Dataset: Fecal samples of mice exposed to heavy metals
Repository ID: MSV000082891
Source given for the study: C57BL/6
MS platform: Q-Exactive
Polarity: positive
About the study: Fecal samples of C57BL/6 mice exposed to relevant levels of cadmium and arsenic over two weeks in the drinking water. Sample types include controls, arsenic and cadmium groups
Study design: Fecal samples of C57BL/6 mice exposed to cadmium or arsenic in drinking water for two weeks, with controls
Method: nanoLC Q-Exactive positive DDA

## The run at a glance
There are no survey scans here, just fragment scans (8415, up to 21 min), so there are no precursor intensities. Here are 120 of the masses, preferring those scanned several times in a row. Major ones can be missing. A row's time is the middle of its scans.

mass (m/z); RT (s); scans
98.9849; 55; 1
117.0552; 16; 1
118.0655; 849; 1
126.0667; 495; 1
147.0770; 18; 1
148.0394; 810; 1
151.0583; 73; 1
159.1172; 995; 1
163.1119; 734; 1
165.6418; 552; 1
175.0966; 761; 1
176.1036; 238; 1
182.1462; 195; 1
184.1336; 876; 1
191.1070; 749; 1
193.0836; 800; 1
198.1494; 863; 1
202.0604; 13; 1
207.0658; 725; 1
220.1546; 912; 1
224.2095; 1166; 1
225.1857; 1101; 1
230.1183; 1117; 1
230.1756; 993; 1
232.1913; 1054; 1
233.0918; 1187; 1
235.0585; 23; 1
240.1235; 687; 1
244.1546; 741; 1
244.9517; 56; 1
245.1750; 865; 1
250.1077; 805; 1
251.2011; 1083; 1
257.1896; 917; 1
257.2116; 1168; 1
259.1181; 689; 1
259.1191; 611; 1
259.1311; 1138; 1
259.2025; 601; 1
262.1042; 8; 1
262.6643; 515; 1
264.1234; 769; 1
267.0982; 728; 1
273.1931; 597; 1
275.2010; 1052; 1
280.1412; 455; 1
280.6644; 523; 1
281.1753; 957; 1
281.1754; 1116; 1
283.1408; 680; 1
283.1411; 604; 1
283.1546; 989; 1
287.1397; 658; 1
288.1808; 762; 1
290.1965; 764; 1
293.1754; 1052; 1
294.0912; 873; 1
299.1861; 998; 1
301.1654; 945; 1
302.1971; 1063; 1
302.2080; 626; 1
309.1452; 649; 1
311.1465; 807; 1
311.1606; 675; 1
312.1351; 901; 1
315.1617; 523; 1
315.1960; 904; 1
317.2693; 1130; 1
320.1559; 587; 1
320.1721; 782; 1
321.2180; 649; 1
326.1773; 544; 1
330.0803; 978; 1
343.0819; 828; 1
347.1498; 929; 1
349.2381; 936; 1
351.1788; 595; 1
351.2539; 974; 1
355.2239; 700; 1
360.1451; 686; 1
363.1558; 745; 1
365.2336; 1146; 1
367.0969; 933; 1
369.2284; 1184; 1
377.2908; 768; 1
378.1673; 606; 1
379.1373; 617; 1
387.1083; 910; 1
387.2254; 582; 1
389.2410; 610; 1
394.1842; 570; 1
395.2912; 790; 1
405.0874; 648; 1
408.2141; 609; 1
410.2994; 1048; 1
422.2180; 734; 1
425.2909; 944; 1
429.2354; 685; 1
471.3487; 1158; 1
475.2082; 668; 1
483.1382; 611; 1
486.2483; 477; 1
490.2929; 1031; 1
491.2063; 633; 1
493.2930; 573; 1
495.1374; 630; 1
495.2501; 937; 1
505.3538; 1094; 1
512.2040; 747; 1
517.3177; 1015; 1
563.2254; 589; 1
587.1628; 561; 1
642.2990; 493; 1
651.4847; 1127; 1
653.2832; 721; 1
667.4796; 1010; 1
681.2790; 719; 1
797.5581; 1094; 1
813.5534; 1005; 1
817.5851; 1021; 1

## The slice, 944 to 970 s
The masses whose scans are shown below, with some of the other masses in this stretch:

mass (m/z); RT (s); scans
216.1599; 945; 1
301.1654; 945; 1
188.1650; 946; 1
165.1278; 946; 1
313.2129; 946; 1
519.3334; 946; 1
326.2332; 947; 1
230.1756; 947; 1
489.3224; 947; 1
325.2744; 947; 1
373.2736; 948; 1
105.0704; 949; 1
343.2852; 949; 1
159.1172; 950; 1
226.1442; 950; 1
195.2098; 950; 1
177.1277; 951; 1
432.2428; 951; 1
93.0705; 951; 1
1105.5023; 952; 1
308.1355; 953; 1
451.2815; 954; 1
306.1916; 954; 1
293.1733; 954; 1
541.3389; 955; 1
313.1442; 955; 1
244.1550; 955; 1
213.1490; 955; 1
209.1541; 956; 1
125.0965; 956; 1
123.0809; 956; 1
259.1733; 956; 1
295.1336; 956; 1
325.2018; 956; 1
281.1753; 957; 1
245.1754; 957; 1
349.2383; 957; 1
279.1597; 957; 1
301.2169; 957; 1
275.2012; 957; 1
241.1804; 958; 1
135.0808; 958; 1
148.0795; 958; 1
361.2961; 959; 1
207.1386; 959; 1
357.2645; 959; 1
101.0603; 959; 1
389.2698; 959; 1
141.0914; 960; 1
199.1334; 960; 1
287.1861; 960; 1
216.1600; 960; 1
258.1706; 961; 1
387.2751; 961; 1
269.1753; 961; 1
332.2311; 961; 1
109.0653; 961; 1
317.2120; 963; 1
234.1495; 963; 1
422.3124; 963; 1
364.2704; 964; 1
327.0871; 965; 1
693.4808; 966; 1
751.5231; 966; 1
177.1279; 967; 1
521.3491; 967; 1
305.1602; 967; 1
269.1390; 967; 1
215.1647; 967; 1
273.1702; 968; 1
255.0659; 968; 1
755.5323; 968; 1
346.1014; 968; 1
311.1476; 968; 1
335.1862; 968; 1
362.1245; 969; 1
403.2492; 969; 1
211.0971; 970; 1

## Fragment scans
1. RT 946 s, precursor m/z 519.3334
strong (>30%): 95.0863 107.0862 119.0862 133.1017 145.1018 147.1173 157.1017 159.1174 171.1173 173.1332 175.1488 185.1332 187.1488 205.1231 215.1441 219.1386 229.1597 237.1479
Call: C30H47O7+; most likely C30H46O7 as [M+H]+. No structure assigned.
Peak assignments: 229.1597 = C16H21O+ | 219.1386 = C14H19O2+ | 215.1441 = C15H19O+ | 205.1231 = C13H17O2+ | 187.1488 = C14H19+ | 185.1332 = C14H17+ | 175.1488 = C13H19+ | 173.1332 = C13H17+ | 171.1173 = C13H15+ | 159.1174 = C12H15+ | 157.1017 = C12H13+ | 147.1173 = C11H15+ | 145.1018 = C11H13+ | 133.1017 = C10H13+ | 119.0862 = C9H11+ | 107.0862 = C8H11+ | 95.0863 = C7H11+

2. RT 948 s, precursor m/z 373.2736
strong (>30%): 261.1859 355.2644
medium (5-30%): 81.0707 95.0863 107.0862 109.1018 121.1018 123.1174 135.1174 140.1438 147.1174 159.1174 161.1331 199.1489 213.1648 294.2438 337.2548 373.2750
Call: Best ion formula, uncertain: C24H37O3+. Likely class: Steroids and steroid derivatives.
Peak assignments: 373.2750 = C24H37O3+ (precursor) | 355.2644 = C24H35O2+ (H2O lost) | 337.2548 = C24H33O+ (2 H2O lost) | 261.1859 = C17H25O2+ (C7H12O lost) | 213.1648 = C16H21+ (C8H16O3 lost) | 199.1489 = C15H19+ (C9H18O3 lost) | 161.1331 = C12H17+ | 159.1174 = C12H15+ | 147.1174 = C11H15+ | 135.1174 = C10H15+ | 123.1174 = C9H15+ | 121.1018 = C9H13+ | 109.1018 = C8H13+ | 107.0862 = C8H11+ | 95.0863 = C7H11+ | 81.0707 = C6H9+

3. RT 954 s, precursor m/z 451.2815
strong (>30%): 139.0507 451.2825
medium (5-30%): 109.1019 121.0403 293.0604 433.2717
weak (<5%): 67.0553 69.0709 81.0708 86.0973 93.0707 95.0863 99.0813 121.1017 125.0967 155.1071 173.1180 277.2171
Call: Best ion formula, uncertain: C24H39N2O6+.
Peak assignments: 451.2825 = C24H39N2O6+ (precursor) | 433.2717 = C24H37N2O5+ (H2O lost) | 173.1180 = C9H17O3+ | 155.1071 = C9H15O2+ | 139.0507 = C6H7N2O2+ | 121.0403 = C6H5N2O+ | 109.1019 = C8H13+ | 81.0708 = C6H9+

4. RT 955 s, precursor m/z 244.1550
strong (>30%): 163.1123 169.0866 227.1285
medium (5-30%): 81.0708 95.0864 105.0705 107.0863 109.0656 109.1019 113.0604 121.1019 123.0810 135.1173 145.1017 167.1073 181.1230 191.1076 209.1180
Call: The ion is C12H22NO4+.
Peak assignments: 227.1285 = C12H19O4+ (NH3 lost) | 209.1180 = C12H17O3+ (H2O + NH3 lost) | 191.1076 = C12H15O2+ (2 H2O + NH3 lost) | 181.1230 = C11H17O2+ (CH5NO2 lost) | 169.0866 = C9H13O3+ (C3H9NO lost) | 167.1073 = C10H15O2+ (C2H7NO2 lost) | 163.1123 = C11H15O+ | 145.1017 = C11H13+ | 135.1173 = C10H15+ (C2H7NO4 lost) | 123.0810 = C8H11O+ (C4H11NO3 lost) | 121.1019 = C9H13+ (C3H9NO4 lost) | 113.0604 = C6H9O2+ (C6H13NO2 lost) | 109.1019 = C8H13+ (C4H9NO4 lost) | 109.0656 = C7H9O+ (C5H13NO3 lost) | 107.0863 = C8H11+ (C4H11NO4 lost) | 105.0705 = C8H9+ | 95.0864 = C7H11+ (C5H11NO4 lost) | 81.0708 = C6H9+ (C6H13NO4 lost)

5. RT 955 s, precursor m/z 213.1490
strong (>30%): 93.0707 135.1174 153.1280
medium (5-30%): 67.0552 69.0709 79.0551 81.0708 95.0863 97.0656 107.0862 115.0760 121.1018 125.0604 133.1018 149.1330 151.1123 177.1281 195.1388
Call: The ion is C12H21O3+.
Peak assignments: 195.1388 = C12H19O2+ (H2O lost) | 177.1281 = C12H17O+ (2 H2O lost) | 153.1280 = C10H17O+ (C2H4O2 lost) | 151.1123 = C10H15O+ (C2H6O2 lost) | 149.1330 = C11H17+ (CH2O2 + H2O lost) | 135.1174 = C10H15+ (C2H6O3 lost) | 133.1018 = C10H13+ | 125.0604 = C7H9O2+ (C5H12O lost) | 121.1018 = C9H13+ (C3H8O3 lost) | 115.0760 = C6H11O2+ (C6H10O lost) | 107.0862 = C8H11+ (C4H10O3 lost) | 97.0656 = C6H9O+ (C6H12O2 lost) | 95.0863 = C7H11+ (C5H10O3 lost) | 93.0707 = C7H9+ (C5H12O3 lost) | 81.0708 = C6H9+ (C6H12O3 lost) | 79.0551 = C6H7+ (C6H14O3 lost) | 69.0709 = C5H9+ (C7H12O3 lost) | 67.0552 = C5H7+ (C7H14O3 lost)

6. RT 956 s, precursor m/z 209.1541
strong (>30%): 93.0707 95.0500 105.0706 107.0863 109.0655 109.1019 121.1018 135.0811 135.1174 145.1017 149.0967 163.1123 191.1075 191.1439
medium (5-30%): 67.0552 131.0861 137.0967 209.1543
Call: The ion is C13H21O2+.
Peak assignments: 209.1543 = C13H21O2+ (precursor) | 191.1439 = C13H19O+ (H2O lost) | 163.1123 = C11H15O+ (C2H6O lost) | 149.0967 = C10H13O+ (C3H8O lost) | 145.1017 = C11H13+ | 137.0967 = C9H13O+ (C4H8O lost) | 135.1174 = C10H15+ (C3H6O2 lost) | 135.0811 = C9H11O+ (C4H10O lost) | 131.0861 = C10H11+ | 121.1018 = C9H13+ (C4H8O2 lost) | 109.1019 = C8H13+ (C5H8O2 lost) | 109.0655 = C7H9O+ (C6H12O lost) | 107.0863 = C8H11+ (C5H10O2 lost) | 105.0706 = C8H9+ (C5H12O2 lost) | 95.0500 = C6H7O+ (C7H14O lost) | 93.0707 = C7H9+ (C6H12O2 lost) | 67.0552 = C5H7+ (C8H14O2 lost)

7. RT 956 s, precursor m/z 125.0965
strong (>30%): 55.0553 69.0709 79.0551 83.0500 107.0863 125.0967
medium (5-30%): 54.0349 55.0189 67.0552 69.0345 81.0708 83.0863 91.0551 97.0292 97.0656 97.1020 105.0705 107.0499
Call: The ion is C8H13O+.
Peak assignments: 125.0967 = C8H13O+ (precursor) | 107.0863 = C8H11+ (H2O lost) | 97.1020 = C7H13+ (CO lost) | 97.0656 = C6H9O+ (C2H4 lost) | 91.0551 = C7H7+ | 83.0863 = C6H11+ (C2H2O lost) | 83.0500 = C5H7O+ (C3H6 lost) | 81.0708 = C6H9+ (C2H4O lost) | 79.0551 = C6H7+ (C2H6O lost) | 69.0709 = C5H9+ (C3H4O lost) | 69.0345 = C4H5O+ (C4H8 lost) | 67.0552 = C5H7+ (C3H6O lost) | 55.0553 = C4H7+ (C4H6O lost) | 55.0189 = C3H3O+ (C5H10 lost)

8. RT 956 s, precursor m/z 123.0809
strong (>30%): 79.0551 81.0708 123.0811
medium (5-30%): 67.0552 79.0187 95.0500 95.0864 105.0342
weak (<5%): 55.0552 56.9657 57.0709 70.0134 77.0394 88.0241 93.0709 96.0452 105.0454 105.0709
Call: The ion is C8H11O+.
Peak assignments: 123.0811 = C8H11O+ (precursor) | 95.0864 = C7H11+ (CO lost) | 95.0500 = C6H7O+ (C2H4 lost) | 93.0709 = C7H9+ (CH2O lost) | 81.0708 = C6H9+ (C2H2O lost) | 79.0551 = C6H7+ (C2H4O lost) | 79.0187 = C5H3O+ (C3H8 lost) | 67.0552 = C5H7+ (C3H4O lost)

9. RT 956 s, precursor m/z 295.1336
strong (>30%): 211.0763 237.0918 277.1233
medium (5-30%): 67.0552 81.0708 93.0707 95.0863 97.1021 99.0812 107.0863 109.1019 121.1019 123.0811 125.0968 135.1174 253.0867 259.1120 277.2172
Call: The ion is C19H19O3+.
Peak assignments: 277.1233 = C19H17O2+ (H2O lost) | 253.0867 = C16H13O3+ (C3H6 lost) | 237.0918 = C16H13O2+ (C3H6O lost) | 211.0763 = C14H11O2+ (C5H8O lost) | 125.0968 = C8H13O+ (C11H6O2 lost) | 123.0811 = C8H11O+ (C11H8O2 lost) | 121.1019 = C9H13+ (C10H6O3 lost) | 109.1019 = C8H13+ (C11H6O3 lost) | 107.0863 = C8H11+ (C11H8O3 lost) | 99.0812 = C6H11O+ (C13H8O2 lost) | 97.1021 = C7H13+ (C12H6O3 lost) | 95.0863 = C7H11+ | 93.0707 = C7H9+ | 81.0708 = C6H9+ | 67.0552 = C5H7+

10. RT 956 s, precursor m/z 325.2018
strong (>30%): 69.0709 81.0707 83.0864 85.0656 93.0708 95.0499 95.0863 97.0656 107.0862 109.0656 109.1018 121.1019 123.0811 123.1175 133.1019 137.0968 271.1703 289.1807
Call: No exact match. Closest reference: FA 18:2;O3 ([M+H-H2O]+ 311.2217), shifted by +13.9793 (+O -H2). Ion formula C18H29O5+. The link is tentative.
Peak assignments: 289.1807 = C18H25O3+ (2 H2O lost) | 271.1703 = C18H23O2+ (3 H2O lost) | 137.0968 = C9H13O+ (C9H16O4 lost) | 133.1019 = C10H13+ (C8H16O5 lost) | 123.1175 = C9H15+ | 123.0811 = C8H11O+ | 121.1019 = C9H13+ | 109.1018 = C8H13+ | 109.0656 = C7H9O+ | 107.0862 = C8H11+ | 97.0656 = C6H9O+ | 95.0863 = C7H11+ | 95.0499 = C6H7O+ | 93.0708 = C7H9+ | 83.0864 = C6H11+ | 81.0707 = C6H9+ | 69.0709 = C5H9+

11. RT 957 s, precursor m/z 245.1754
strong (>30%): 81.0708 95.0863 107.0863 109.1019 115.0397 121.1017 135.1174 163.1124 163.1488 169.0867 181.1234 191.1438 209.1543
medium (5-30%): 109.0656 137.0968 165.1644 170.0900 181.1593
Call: C13H25O4+; most likely C13H24O4 as [M+H]+. No structure assigned.
Peak assignments: 209.1543 = C13H21O2+ (2 H2O lost) | 191.1438 = C13H19O+ (3 H2O lost) | 181.1593 = C12H21O+ (CH2O2 + H2O lost) | 181.1234 = C11H17O2+ | 165.1644 = C12H21+ (CH4O4 lost) | 163.1488 = C12H19+ | 163.1124 = C11H15O+ | 135.1174 = C10H15+ | 121.1017 = C9H13+ | 115.0397 = C5H7O3+ (C8H18O lost) | 109.1019 = C8H13+ (C5H12O4 lost) | 109.0656 = C7H9O+ | 107.0863 = C8H11+ | 95.0863 = C7H11+ (C6H14O4 lost) | 81.0708 = C6H9+ (C7H16O4 lost)

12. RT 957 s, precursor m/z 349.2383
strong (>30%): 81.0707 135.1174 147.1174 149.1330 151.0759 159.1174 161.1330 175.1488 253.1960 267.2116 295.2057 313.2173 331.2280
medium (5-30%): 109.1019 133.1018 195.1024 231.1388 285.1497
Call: Level 3: related to the [M+H-H2O]+ ion of aphidicolin, CC1(CO)C(O)CCC2(C)C1CCC1CC3CC12CCC3(O)CO, with +CO (+27.9949 Da). Ion formula C21H33O4+. The formula is firmer than the structure.
Peak assignments: 331.2280 = C21H31O3+ (H2O lost) | 313.2173 = C21H29O2+ (2 H2O lost) | 267.2116 = C20H27+ | 231.1388 = C15H19O2+ (C6H14O2 lost) | 175.1488 = C13H19+ (C8H14O4 lost) | 161.1330 = C12H17+ (C9H16O4 lost) | 159.1174 = C12H15+ (C9H18O4 lost) | 149.1330 = C11H17+ | 147.1174 = C11H15+ | 135.1174 = C10H15+ | 133.1018 = C10H13+ | 109.1019 = C8H13+ | 81.0707 = C6H9+

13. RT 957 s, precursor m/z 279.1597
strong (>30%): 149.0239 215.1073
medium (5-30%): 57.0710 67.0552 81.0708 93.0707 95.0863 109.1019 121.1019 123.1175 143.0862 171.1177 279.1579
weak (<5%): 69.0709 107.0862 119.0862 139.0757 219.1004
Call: The ion is C16H23O4+.
Peak assignments: 279.1579 = C16H23O4+ (precursor) | 215.1073 = C14H15O2+ | 171.1177 = C13H15+ (C3H8O4 lost) | 149.0239 = C8H5O3+ (C8H18O lost) | 143.0862 = C11H11+ (C5H12O4 lost) | 123.1175 = C9H15+ (C7H8O4 lost) | 121.1019 = C9H13+ (C7H10O4 lost) | 109.1019 = C8H13+ (C8H10O4 lost) | 107.0862 = C8H11+ (C8H12O4 lost) | 95.0863 = C7H11+ (C9H12O4 lost) | 93.0707 = C7H9+ (C9H14O4 lost) | 81.0708 = C6H9+ (C10H14O4 lost) | 69.0709 = C5H9+ | 67.0552 = C5H7+ | 57.0710 = C4H9+

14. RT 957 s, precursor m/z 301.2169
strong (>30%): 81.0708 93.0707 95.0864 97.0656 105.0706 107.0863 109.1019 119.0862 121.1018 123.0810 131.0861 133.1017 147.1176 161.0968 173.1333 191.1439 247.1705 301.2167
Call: The ion is C20H29O2+.
Peak assignments: 301.2167 = C20H29O2+ (precursor) | 247.1705 = C16H23O2+ (C4H6 lost) | 191.1439 = C13H19O+ (C7H10O lost) | 173.1333 = C13H17+ (C7H12O2 lost) | 161.0968 = C11H13O+ (C9H16O lost) | 147.1176 = C11H15+ (C9H14O2 lost) | 133.1017 = C10H13+ (C10H16O2 lost) | 131.0861 = C10H11+ (C10H18O2 lost) | 123.0810 = C8H11O+ (C12H18O lost) | 121.1018 = C9H13+ (C11H16O2 lost) | 119.0862 = C9H11+ (C11H18O2 lost) | 109.1019 = C8H13+ (C12H16O2 lost) | 107.0863 = C8H11+ (C12H18O2 lost) | 105.0706 = C8H9+ (C12H20O2 lost) | 97.0656 = C6H9O+ | 95.0864 = C7H11+ | 93.0707 = C7H9+ | 81.0708 = C6H9+

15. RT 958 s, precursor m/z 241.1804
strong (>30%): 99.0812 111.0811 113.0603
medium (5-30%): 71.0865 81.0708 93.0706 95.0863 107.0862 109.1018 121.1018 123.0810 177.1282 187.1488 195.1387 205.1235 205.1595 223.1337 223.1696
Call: The ion is C14H25O3+.
Peak assignments: 223.1696 = C14H23O2+ (H2O lost) | 205.1595 = C14H21O+ (2 H2O lost) | 195.1387 = C12H19O2+ (C2H6O lost) | 187.1488 = C14H19+ (3 H2O lost) | 177.1282 = C12H17O+ | 123.0810 = C8H11O+ (C6H14O2 lost) | 121.1018 = C9H13+ (C5H12O3 lost) | 113.0603 = C6H9O2+ (C8H16O lost) | 111.0811 = C7H11O+ (C7H14O2 lost) | 109.1018 = C8H13+ (C6H12O3 lost) | 107.0862 = C8H11+ (C6H14O3 lost) | 99.0812 = C6H11O+ (C8H14O2 lost) | 95.0863 = C7H11+ (C7H14O3 lost) | 93.0706 = C7H9+ (C7H16O3 lost) | 81.0708 = C6H9+ (C8H16O3 lost) | 71.0865 = C5H11+ (C9H14O3 lost)

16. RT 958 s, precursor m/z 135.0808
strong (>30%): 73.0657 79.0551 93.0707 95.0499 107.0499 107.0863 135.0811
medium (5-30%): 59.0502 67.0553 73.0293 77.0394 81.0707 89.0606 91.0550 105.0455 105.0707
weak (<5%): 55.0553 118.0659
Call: The ion is C9H11O+.
Peak assignments: 135.0811 = C9H11O+ (precursor) | 107.0863 = C8H11+ (CO lost) | 107.0499 = C7H7O+ (C2H4 lost) | 105.0707 = C8H9+ (CH2O lost) | 95.0499 = C6H7O+ (C3H4 lost) | 93.0707 = C7H9+ (C2H2O lost) | 91.0550 = C7H7+ (C2H4O lost) | 81.0707 = C6H9+ (C3H2O lost) | 79.0551 = C6H7+ (C3H4O lost) | 77.0394 = C6H5+ (C3H6O lost) | 67.0553 = C5H7+ (C4H4O lost) | 59.0502 = C3H7O+ (C6H4 lost) | 55.0553 = C4H7+ (C5H4O lost)

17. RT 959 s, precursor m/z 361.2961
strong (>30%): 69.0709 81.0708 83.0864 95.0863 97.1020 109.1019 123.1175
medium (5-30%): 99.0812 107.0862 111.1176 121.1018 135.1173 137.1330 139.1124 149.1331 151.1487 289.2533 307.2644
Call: C20H41O5+; most likely C20H40O5 as [M+H]+. No structure assigned.
Peak assignments: 307.2644 = C20H35O2+ (3 H2O lost) | 289.2533 = C20H33O+ | 151.1487 = C11H19+ | 149.1331 = C11H17+ | 139.1124 = C9H15O+ | 137.1330 = C10H17+ | 135.1173 = C10H15+ | 123.1175 = C9H15+ | 121.1018 = C9H13+ | 111.1176 = C8H15+ | 109.1019 = C8H13+ | 107.0862 = C8H11+ | 99.0812 = C6H11O+ | 97.1020 = C7H13+ | 95.0863 = C7H11+ | 83.0864 = C6H11+ | 81.0708 = C6H9+ | 69.0709 = C5H9+
Possible structures for C20H40O5 [M+H]+ (probability): 0.06 12,19,20-trihydroxyicosanoic acid, O=C(O)CCCCCCCCCCC(O)CCCCCCC(O)CO | 0.05 O=C(O)CCCCCCCCCC(O)C(O)CCCCCCCCO (in silico) | 0.89 none of these

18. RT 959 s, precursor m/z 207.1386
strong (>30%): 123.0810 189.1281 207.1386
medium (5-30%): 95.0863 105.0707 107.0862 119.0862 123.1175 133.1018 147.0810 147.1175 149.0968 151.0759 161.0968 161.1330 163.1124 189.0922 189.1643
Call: The ion is C13H19O2+.
Peak assignments: 207.1386 = C13H19O2+ (precursor) | 189.1281 = C13H17O+ (H2O lost) | 163.1124 = C11H15O+ (C2H4O lost) | 161.1330 = C12H17+ (CH2O2 lost) | 161.0968 = C11H13O+ (C2H6O lost) | 151.0759 = C9H11O2+ (C4H8 lost) | 149.0968 = C10H13O+ (C3H6O lost) | 147.1175 = C11H15+ (C2H4O2 lost) | 147.0810 = C10H11O+ (C3H8O lost) | 133.1018 = C10H13+ (C3H6O2 lost) | 123.1175 = C9H15+ (C4H4O2 lost) | 123.0810 = C8H11O+ (C5H8O lost) | 119.0862 = C9H11+ (C4H8O2 lost) | 107.0862 = C8H11+ (C5H8O2 lost) | 105.0707 = C8H9+ (C5H10O2 lost) | 95.0863 = C7H11+ (C6H8O2 lost)

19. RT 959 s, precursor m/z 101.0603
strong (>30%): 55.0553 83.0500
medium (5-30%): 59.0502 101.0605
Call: C5H9O2+; most likely C5H8O2 as [M+H]+. No structure assigned. Likely class: Lactones.
Peak assignments: 101.0605 = C5H9O2+ (precursor) | 83.0500 = C5H7O+ (H2O lost) | 59.0502 = C3H7O+ (C2H2O lost) | 55.0553 = C4H7+ (CH2O2 lost)
Possible structures for C5H8O2 [M+H]+ (probability): 0.47 5-valerolactone, O=C1CCCCO1 | 0.09 pent-2-enoic acid, CCC=CC(=O)O | 0.05 4-ethyloxetan-2-one, CCC1CC(=O)O1 | 0.39 none of these

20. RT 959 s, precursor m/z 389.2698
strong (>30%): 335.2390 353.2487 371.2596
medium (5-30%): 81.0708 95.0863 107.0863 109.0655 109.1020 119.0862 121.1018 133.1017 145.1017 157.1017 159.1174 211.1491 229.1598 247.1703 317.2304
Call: The ion is C24H37O4+. Likely class: Steroids and steroid derivatives.
Peak assignments: 371.2596 = C24H35O3+ (H2O lost) | 353.2487 = C24H33O2+ (2 H2O lost) | 335.2390 = C24H31O+ (3 H2O lost) | 247.1703 = C16H23O2+ (C8H14O2 lost) | 229.1598 = C16H21O+ (C8H16O3 lost) | 211.1491 = C16H19+ (C8H18O4 lost) | 159.1174 = C12H15+ | 157.1017 = C12H13+ | 145.1017 = C11H13+ | 133.1017 = C10H13+ | 121.1018 = C9H13+ | 119.0862 = C9H11+ | 109.1020 = C8H13+ | 109.0655 = C7H9O+ | 107.0863 = C8H11+ | 95.0863 = C7H11+ | 81.0708 = C6H9+

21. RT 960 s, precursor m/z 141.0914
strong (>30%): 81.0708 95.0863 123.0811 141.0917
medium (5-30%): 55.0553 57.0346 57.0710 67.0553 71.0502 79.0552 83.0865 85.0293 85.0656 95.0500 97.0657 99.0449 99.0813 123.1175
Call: C8H13O2+; most likely C8H12O2 as [M+H]+. No structure assigned.
Peak assignments: 141.0917 = C8H13O2+ (precursor) | 123.0811 = C8H11O+ (H2O lost) | 99.0813 = C6H11O+ (C2H2O lost) | 99.0449 = C5H7O2+ (C3H6 lost) | 97.0657 = C6H9O+ (C2H4O lost) | 95.0863 = C7H11+ (CH2O2 lost) | 95.0500 = C6H7O+ (C2H6O lost) | 85.0656 = C5H9O+ (C3H4O lost) | 85.0293 = C4H5O2+ (C4H8 lost) | 83.0865 = C6H11+ (C2H2O2 lost) | 81.0708 = C6H9+ (C2H4O2 lost) | 79.0552 = C6H7+ (C2H6O2 lost) | 71.0502 = C4H7O+ (C4H6O lost) | 67.0553 = C5H7+ (C3H6O2 lost) | 57.0710 = C4H9+ (C4H4O2 lost) | 57.0346 = C3H5O+ (C5H8O lost) | 55.0553 = C4H7+ (C4H6O2 lost)

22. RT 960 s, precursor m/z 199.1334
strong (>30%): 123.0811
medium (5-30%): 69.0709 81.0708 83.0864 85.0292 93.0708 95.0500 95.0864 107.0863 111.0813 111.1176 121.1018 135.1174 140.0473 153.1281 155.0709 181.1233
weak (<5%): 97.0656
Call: C11H19O3+; most likely C11H18O3 as [M+H]+. No structure assigned.
Peak assignments: 181.1233 = C11H17O2+ (H2O lost) | 155.0709 = C8H11O3+ (C3H8 lost) | 153.1281 = C10H17O+ (CH2O2 lost) | 135.1174 = C10H15+ (CH2O2 + H2O lost) | 123.0811 = C8H11O+ (C3H8O2 lost) | 121.1018 = C9H13+ (C2H6O3 lost) | 111.1176 = C8H15+ (C3H4O3 lost) | 111.0813 = C7H11O+ (C4H8O2 lost) | 107.0863 = C8H11+ (C3H8O3 lost) | 97.0656 = C6H9O+ (C5H10O2 lost) | 95.0864 = C7H11+ (C4H8O3 lost) | 95.0500 = C6H7O+ (C5H12O2 lost) | 93.0708 = C7H9+ (C4H10O3 lost) | 85.0292 = C4H5O2+ (C7H14O lost) | 83.0864 = C6H11+ (C5H8O3 lost) | 81.0708 = C6H9+ (C5H10O3 lost) | 69.0709 = C5H9+ (C6H10O3 lost)

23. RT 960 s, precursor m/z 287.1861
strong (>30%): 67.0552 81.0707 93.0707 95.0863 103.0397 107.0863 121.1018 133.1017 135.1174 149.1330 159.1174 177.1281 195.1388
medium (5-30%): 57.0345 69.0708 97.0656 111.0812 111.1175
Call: The ion is C15H27O5+.
Peak assignments: 195.1388 = C12H19O2+ (C3H8O3 lost) | 177.1281 = C12H17O+ | 159.1174 = C12H15+ | 149.1330 = C11H17+ (C4H10O5 lost) | 135.1174 = C10H15+ (C5H12O5 lost) | 133.1017 = C10H13+ | 121.1018 = C9H13+ (C6H14O5 lost) | 111.1175 = C8H15+ (C7H12O5 lost) | 111.0812 = C7H11O+ (C8H16O4 lost) | 107.0863 = C8H11+ (C7H16O5 lost) | 103.0397 = C4H7O3+ (C11H20O2 lost) | 97.0656 = C6H9O+ (C9H18O4 lost) | 95.0863 = C7H11+ (C8H16O5 lost) | 93.0707 = C7H9+ (C8H18O5 lost) | 81.0707 = C6H9+ | 69.0708 = C5H9+ | 67.0552 = C5H7+ | 57.0345 = C3H5O+

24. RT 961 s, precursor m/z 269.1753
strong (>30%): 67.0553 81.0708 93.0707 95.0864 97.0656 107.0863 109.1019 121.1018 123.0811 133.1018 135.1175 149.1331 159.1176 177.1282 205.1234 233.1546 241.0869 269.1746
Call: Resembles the [M+H-H2O]+ spectrum of FA 18:2;O3 (m/z 311.2217); the precursor differs by -C3H6. Ion formula C15H25O4+. Treat the relationship as a lead only.
Peak assignments: 269.1746 = C15H25O4+ (precursor) | 233.1546 = C15H21O2+ (2 H2O lost) | 177.1282 = C12H17O+ (C3H8O3 lost) | 159.1176 = C12H15+ | 149.1331 = C11H17+ (C4H8O4 lost) | 135.1175 = C10H15+ (C5H10O4 lost) | 133.1018 = C10H13+ (C5H12O4 lost) | 123.0811 = C8H11O+ (C7H14O3 lost) | 121.1018 = C9H13+ (C6H12O4 lost) | 109.1019 = C8H13+ (C7H12O4 lost) | 107.0863 = C8H11+ (C7H14O4 lost) | 97.0656 = C6H9O+ (C9H16O3 lost) | 95.0864 = C7H11+ (C8H14O4 lost) | 93.0707 = C7H9+ (C8H16O4 lost) | 81.0708 = C6H9+ (C9H16O4 lost) | 67.0553 = C5H7+

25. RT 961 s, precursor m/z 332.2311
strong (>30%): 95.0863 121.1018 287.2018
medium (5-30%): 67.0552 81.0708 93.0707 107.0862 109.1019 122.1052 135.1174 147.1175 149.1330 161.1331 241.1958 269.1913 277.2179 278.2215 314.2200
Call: Small ions: 161.1331 C12H17+, 149.1330 C11H17+, 147.1175 C11H15+, 135.1174 C10H15+, 121.1018 C9H13+, 109.1019 C8H13+, 107.0862 C8H11+, 95.0863 C7H11+, 93.0707 C7H9+, 81.0708 C6H9+, 67.0552 C5H7+. No confident formula. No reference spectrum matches.

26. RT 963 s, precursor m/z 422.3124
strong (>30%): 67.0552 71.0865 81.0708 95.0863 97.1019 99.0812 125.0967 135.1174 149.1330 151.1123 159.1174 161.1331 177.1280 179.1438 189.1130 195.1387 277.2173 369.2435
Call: Probably MG 18:1;O3, C21H40O7, as [M+NH4]+.
Peak assignments: 277.2173 = C18H29O2+ | 195.1387 = C12H19O2+ | 189.1130 = C9H17O4+ | 179.1438 = C12H19O+ | 177.1280 = C12H17O+ | 161.1331 = C12H17+ | 159.1174 = C12H15+ | 151.1123 = C10H15O+ | 149.1330 = C11H17+ | 135.1174 = C10H15+ | 125.0967 = C8H13O+ | 99.0812 = C6H11O+ | 97.1019 = C7H13+ | 95.0863 = C7H11+ | 81.0708 = C6H9+ | 71.0865 = C5H11+ | 67.0552 = C5H7+

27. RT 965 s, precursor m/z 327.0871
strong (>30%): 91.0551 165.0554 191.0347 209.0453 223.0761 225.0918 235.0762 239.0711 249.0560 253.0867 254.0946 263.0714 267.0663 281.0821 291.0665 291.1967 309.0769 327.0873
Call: The ion is C18H15O6+.
Peak assignments: 327.0873 = C18H15O6+ (precursor) | 309.0769 = C18H13O5+ (H2O lost) | 291.0665 = C18H11O4+ (2 H2O lost) | 281.0821 = C17H13O4+ (CH2O2 lost) | 267.0663 = C16H11O4+ (C2H4O2 lost) | 263.0714 = C17H11O3+ (CH2O2 + H2O lost) | 254.0946 = C16H14O3+• | 253.0867 = C16H13O3+ (C2H2O3 lost) | 249.0560 = C16H9O3+ (C2H6O3 lost) | 239.0711 = C15H11O3+ (C3H4O3 lost) | 235.0762 = C16H11O2+ (C2H4O4 lost) | 225.0918 = C15H13O2+ (C3H2O4 lost) | 223.0761 = C15H11O2+ (C3H4O4 lost) | 209.0453 = C10H9O5+ (C8H6O lost) | 191.0347 = C10H7O4+ (C8H8O2 lost) | 165.0554 = C9H9O3+ (C9H6O3 lost) | 91.0551 = C7H7+

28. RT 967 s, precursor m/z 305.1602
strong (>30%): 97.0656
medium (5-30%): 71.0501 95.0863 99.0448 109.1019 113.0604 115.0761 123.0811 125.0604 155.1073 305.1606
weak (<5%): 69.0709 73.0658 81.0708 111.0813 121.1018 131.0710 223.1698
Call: Best ion formula, uncertain: C14H25O7+.
Peak assignments: 305.1606 = C14H25O7+ (precursor) | 155.1073 = C9H15O2+ (C5H10O5 lost) | 131.0710 = C6H11O3+ (C8H14O4 lost) | 125.0604 = C7H9O2+ (C7H16O5 lost) | 123.0811 = C8H11O+ (C6H14O6 lost) | 121.1018 = C9H13+ (C5H12O7 lost) | 115.0761 = C6H11O2+ (C8H14O5 lost) | 113.0604 = C6H9O2+ (C8H16O5 lost) | 111.0813 = C7H11O+ (C7H14O6 lost) | 109.1019 = C8H13+ (C6H12O7 lost) | 99.0448 = C5H7O2+ | 97.0656 = C6H9O+ | 95.0863 = C7H11+ | 81.0708 = C6H9+ | 73.0658 = C4H9O+ | 71.0501 = C4H7O+ | 69.0709 = C5H9+

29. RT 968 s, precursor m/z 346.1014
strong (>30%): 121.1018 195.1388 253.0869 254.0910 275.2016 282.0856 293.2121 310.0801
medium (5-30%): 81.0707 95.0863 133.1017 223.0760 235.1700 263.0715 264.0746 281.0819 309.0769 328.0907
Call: Likely calcium adduct ion: CaC13H24NO5S+.

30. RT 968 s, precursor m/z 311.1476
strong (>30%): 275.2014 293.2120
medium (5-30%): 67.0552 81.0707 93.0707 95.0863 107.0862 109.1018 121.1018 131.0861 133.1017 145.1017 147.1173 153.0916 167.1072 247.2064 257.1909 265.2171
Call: The ion is C14H24NaO6+. This ion alone may not settle the call. Much of the strong signal is not assigned to this ion.

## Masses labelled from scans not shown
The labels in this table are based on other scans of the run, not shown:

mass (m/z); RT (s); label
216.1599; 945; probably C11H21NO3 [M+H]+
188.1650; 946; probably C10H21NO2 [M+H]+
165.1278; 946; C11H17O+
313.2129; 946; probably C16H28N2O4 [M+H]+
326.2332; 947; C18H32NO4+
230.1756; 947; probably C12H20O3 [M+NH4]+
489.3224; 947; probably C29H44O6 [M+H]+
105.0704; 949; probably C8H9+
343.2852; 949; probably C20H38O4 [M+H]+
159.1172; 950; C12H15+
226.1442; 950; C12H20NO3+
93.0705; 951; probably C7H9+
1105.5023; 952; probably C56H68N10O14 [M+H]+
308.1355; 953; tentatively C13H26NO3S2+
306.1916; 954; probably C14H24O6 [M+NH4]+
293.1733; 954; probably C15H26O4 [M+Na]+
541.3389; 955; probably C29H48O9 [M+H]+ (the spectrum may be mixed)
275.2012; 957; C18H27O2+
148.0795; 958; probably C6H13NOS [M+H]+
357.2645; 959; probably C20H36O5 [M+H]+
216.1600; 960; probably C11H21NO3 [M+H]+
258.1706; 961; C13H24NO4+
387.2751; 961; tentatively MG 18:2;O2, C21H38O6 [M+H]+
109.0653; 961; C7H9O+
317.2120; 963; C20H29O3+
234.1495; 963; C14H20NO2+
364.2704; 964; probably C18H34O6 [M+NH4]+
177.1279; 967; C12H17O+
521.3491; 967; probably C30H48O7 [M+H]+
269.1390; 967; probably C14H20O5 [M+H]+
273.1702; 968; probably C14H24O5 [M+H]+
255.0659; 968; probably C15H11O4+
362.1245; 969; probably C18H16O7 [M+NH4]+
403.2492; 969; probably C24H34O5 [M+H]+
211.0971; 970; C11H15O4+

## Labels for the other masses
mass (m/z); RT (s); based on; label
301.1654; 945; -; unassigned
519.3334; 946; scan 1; probably C30H46O7 [M+H]+
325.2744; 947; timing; probably [M+H-H2O]+ of the molecule that gives 343.2852 (C20H38O4)
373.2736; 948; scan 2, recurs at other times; tentatively C24H37O3+ (perhaps background, or a peak's tail)
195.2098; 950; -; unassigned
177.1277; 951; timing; probably [M+H-2H2O]+ of the molecule that gives 230.1756 (C12H20O3)
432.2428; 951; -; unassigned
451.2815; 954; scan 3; tentatively C24H39N2O6+
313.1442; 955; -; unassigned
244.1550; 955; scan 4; C12H22NO4+
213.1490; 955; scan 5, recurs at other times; C12H21O3+ (perhaps background, or a peak's tail)
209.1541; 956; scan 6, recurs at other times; C13H21O2+ (perhaps background, or a peak's tail)
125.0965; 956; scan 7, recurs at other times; C8H13O+ (perhaps background, or a peak's tail)
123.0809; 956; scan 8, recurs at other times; C8H11O+ (perhaps background, or a peak's tail)
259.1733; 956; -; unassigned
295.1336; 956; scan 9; C19H19O3+
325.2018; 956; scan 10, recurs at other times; C18H29O5+ (perhaps background, or a peak's tail)
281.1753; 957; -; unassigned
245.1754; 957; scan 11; probably C13H24O4 [M+H]+
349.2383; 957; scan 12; C21H33O4+
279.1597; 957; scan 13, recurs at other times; C16H23O4+ (perhaps background, or a peak's tail)
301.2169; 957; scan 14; C20H29O2+
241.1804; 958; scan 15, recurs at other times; C14H25O3+ (perhaps background, or a peak's tail)
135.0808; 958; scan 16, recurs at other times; C9H11O+ (perhaps background, or a peak's tail)
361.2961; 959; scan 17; probably C20H40O5 [M+H]+
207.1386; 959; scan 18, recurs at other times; C13H19O2+ (perhaps background, or a peak's tail)
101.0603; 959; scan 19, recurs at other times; probably C5H8O2 [M+H]+ (perhaps background, or a peak's tail)
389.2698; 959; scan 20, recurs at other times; C24H37O4+ (perhaps background, or a peak's tail)
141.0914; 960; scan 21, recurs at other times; probably C8H12O2 [M+H]+ (perhaps background, or a peak's tail)
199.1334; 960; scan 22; probably C11H18O3 [M+H]+
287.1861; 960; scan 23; C15H27O5+
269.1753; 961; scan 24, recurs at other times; C15H25O4+ (perhaps background, or a peak's tail)
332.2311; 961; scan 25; unassigned
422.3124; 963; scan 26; likely MG 18:1;O3, C21H40O7 [M+NH4]+
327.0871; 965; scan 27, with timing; probably [M+H-H2O]+ of the molecule that gives 362.1245 (C18H16O7)
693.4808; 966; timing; probably [2M+H]+ of the molecule that gives 364.2704 (C18H34O6)
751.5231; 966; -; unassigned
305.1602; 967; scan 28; tentatively C14H25O7+
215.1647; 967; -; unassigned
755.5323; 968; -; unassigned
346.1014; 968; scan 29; probably a calcium adduct ion
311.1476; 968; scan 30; probably C14H24NaO6+ (the spectrum may be mixed)
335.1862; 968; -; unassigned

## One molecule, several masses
- At 947 s, 2 masses probably come from one molecule, C12H20O3: 230.1756 [M+NH4]+ and 177.1277 [M+H-2H2O]+.
- At 949 s, 2 masses probably come from one molecule, C20H38O4: 343.2852 [M+H]+ and 325.2744 [M+H-H2O]+.
- At 964 s, 2 masses probably come from one molecule, C18H34O6: 364.2704 [M+NH4]+ and 693.4808 [2M+H]+.
- At 969 s, 2 masses probably come from one molecule, C18H16O7: 362.1245 [M+NH4]+ and 327.0871 [M+H-H2O]+.